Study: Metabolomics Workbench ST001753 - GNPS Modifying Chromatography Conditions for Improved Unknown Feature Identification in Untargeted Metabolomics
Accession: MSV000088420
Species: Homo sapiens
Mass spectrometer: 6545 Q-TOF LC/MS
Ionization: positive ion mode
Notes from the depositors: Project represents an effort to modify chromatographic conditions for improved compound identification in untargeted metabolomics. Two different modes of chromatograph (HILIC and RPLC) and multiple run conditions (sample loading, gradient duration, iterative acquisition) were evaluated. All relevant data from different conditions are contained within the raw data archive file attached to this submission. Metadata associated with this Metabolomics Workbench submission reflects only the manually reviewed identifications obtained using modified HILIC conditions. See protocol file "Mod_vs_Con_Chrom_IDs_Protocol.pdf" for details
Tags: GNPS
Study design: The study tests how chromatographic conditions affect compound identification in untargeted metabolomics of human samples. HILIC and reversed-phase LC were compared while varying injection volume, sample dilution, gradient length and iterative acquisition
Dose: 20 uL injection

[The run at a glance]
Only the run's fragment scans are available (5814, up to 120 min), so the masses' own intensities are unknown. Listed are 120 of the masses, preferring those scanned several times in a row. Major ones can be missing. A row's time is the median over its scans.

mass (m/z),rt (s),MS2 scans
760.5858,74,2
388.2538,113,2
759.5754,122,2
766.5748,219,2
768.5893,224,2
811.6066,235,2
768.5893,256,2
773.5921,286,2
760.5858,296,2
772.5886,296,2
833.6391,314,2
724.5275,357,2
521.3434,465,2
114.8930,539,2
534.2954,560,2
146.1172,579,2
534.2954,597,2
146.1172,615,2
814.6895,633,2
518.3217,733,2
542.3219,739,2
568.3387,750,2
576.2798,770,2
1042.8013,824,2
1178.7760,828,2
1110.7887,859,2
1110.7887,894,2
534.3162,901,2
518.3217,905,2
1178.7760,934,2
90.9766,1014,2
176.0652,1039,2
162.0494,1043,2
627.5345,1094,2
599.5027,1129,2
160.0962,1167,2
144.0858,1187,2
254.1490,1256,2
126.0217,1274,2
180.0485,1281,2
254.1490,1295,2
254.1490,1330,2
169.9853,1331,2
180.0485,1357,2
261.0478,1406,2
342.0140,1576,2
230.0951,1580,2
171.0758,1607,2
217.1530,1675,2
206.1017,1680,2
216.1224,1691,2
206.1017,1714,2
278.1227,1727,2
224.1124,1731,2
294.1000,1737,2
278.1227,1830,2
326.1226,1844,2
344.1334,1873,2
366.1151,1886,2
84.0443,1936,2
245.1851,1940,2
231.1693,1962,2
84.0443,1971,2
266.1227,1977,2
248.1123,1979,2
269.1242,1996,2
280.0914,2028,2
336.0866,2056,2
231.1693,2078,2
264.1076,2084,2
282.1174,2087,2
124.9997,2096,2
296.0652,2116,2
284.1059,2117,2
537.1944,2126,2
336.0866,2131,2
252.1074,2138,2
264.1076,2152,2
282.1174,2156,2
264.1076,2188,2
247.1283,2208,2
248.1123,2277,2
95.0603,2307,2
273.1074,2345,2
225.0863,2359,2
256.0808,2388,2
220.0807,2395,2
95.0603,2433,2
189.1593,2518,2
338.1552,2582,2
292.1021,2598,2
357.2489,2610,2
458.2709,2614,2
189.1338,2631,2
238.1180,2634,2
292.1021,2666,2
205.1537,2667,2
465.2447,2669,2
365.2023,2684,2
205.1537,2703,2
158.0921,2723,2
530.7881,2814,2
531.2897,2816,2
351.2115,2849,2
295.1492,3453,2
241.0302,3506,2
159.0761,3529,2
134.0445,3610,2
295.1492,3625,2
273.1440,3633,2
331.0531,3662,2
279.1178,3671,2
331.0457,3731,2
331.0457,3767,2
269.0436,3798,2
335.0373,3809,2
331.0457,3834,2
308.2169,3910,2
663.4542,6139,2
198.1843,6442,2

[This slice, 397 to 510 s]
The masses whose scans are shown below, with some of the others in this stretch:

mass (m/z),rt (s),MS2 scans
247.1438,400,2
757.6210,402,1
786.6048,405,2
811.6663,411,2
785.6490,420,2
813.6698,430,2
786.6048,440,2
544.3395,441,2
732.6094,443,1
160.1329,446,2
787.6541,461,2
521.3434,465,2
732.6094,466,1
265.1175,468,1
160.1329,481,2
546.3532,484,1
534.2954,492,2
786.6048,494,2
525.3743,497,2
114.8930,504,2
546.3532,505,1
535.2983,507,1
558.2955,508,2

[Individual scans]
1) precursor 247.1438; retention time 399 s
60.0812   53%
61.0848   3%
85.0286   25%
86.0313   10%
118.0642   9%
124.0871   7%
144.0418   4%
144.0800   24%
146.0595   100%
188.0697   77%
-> Level 2: Hypaphorine | C14H18N2O2 | [M+H]+ | C[N+](C)(C)C(Cc1c[nH]c2ccccc12)C(=O)[O-]

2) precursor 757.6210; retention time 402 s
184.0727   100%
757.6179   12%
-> Lipid SM 38:2;O2 (C43H85N2O6P, [M+H]+); chains and positions are not fixed.

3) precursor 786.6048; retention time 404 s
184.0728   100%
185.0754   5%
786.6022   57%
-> Ion formula probably C44H85NO8P+. A better scan would help confirm this.

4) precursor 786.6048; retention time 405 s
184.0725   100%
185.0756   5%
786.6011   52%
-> Ion formula probably C44H85NO8P+. A better scan would help confirm this.

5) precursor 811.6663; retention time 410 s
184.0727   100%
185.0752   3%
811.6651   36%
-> Tentatively the lipid SM 42:3;O2 (C47H91N2O6P, [M+H]+).

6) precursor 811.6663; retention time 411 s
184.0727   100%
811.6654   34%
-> Lipid SM 42:3;O2 (C47H91N2O6P, [M+H]+); chains and positions are not fixed.

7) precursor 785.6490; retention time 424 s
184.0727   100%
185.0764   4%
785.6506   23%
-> Lipid SM 40:2;O2 (C45H89N2O6P, [M+H]+); chains and positions are not fixed.

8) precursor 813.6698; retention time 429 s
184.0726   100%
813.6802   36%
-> Tentatively the lipid SM 42:3;O2 (C47H91N2O6P, [M+H]+). What was isolated is the M+2 isotope of that ion.

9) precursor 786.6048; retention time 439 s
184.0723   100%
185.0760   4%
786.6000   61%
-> Ion formula probably C44H85NO8P+. A better scan would help confirm this.

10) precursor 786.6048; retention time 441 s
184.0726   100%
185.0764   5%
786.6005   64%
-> The ion is C44H85NO8P+.

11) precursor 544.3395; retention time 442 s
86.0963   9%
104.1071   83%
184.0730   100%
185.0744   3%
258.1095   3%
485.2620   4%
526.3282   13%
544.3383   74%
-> Probably LPC 20:4, C28H50NO7P, as [M+H]+.

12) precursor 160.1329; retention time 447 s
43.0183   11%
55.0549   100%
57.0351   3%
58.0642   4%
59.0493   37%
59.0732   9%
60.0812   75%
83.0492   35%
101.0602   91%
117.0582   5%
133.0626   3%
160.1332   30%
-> The ion is C8H18NO2+.

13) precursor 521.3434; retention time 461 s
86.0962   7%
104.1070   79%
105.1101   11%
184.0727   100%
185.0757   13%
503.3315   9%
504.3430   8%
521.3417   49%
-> Tentatively the lipid LPC 18:2 (C26H50NO7P, [M+H]+). What was isolated is the M+1 isotope of that ion.

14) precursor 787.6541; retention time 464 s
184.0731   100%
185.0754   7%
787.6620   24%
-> Tentatively the lipid SM 40:2;O2 (C45H89N2O6P, [M+H]+). What was isolated is the M+2 isotope of that ion.

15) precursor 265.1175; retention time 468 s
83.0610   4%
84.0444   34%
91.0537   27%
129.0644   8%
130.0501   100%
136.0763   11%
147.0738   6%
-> [M+H]+ of Phenylacetylglutamine (C13H16N2O4); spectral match. N=C(O)CCC(N=C(O)Cc1ccccc1)C(=O)O Isomers are not excluded.

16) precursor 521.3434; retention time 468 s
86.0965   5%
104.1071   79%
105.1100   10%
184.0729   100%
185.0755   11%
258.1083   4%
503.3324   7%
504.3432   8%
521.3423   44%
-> Tentatively the lipid LPC 18:2 (C26H50NO7P, [M+H]+). What was isolated is the M+1 isotope of that ion.

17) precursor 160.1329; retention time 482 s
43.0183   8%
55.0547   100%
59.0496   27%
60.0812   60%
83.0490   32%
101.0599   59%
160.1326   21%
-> The ion is C8H18NO2+.

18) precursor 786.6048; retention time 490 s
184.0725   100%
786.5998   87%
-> The ion is C44H85NO8P+.

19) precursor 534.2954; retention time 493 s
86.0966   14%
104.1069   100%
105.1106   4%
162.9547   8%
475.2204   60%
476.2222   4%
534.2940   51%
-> Probably LPC 16:0, C24H50NO7P, as [M+K]+.

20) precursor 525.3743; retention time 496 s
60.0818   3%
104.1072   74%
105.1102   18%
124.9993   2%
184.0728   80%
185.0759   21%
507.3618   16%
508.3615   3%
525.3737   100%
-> The ion is C26H55NO7P+. Class: Glycerophospholipids. What was isolated is the M+1 isotope of that ion.

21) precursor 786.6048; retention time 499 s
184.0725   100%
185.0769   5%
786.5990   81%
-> Ion formula probably C44H85NO8P+. A better scan would help confirm this.

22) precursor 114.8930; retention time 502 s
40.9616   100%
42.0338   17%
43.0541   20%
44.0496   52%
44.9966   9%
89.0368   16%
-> No annotation.

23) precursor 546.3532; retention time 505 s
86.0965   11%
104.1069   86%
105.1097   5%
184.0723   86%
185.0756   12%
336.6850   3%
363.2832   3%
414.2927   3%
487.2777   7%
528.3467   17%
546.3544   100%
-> C28H53NO7P+; most likely C28H52NO7P as [M+H]+. No structure assigned.

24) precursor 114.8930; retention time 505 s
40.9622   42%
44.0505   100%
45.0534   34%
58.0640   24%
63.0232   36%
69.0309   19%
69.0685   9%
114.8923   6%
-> No annotation.

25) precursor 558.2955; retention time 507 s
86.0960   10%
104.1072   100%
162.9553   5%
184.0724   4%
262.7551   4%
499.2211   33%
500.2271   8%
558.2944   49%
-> Tentatively the lipid LPC 18:2 (C26H50NO7P, [M+K]+).

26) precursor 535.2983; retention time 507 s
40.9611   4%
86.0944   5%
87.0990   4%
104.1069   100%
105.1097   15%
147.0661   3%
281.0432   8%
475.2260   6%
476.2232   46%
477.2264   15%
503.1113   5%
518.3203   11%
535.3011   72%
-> Losses from the precursor: C3H9N to 476.2232. Small ions: 104.1069 C5H14NO+. Often a marker: 104.1069 (choline); isomers are possible.

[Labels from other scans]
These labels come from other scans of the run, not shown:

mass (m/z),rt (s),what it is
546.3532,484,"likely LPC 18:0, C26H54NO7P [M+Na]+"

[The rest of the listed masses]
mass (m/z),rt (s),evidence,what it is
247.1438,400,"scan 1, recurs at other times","putatively Hypaphorine, C14H18N2O2 [M+H]+ (perhaps background, or a peak's tail)"
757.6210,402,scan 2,"SM 38:2;O2, C43H85N2O6P [M+H]+"
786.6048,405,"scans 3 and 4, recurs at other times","tentatively C44H85NO8P+ (perhaps background, or a peak's tail)"
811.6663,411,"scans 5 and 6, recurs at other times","SM 42:3;O2, C47H91N2O6P [M+H]+ (perhaps background, or a peak's tail)"
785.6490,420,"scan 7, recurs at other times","SM 40:2;O2, C45H89N2O6P [M+H]+ (perhaps background, or a peak's tail)"
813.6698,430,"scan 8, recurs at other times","perhaps an isotope peak of C47H92N2O6P+ (perhaps background, or a peak's tail)"
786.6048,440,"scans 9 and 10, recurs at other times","tentatively C44H85NO8P+ (perhaps background, or a peak's tail)"
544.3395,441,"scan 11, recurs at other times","likely LPC 20:4, C28H50NO7P [M+H]+ (perhaps background, or a peak's tail)"
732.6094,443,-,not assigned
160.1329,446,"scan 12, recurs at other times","C8H18NO2+ (perhaps background, or a peak's tail)"
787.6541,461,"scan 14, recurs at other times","perhaps an isotope peak of C45H90N2O6P+ (perhaps background, or a peak's tail)"
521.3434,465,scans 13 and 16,perhaps an isotope peak of C26H51NO7P+
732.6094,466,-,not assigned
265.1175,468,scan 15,"putatively Phenylacetylglutamine, C13H16N2O4 [M+H]+"
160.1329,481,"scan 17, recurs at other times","C8H18NO2+ (perhaps background, or a peak's tail)"
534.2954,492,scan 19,"likely LPC 16:0, C24H50NO7P [M+K]+"
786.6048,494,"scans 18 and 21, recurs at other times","C44H85NO8P+ (perhaps background, or a peak's tail)"
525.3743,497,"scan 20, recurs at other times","perhaps an isotope peak of C26H55NO7P+ (perhaps background, or a peak's tail)"
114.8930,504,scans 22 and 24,not assigned
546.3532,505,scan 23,probably C28H52NO7P [M+H]+
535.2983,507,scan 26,not assigned
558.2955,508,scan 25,"tentatively LPC 18:2, C26H50NO7P [M+K]+"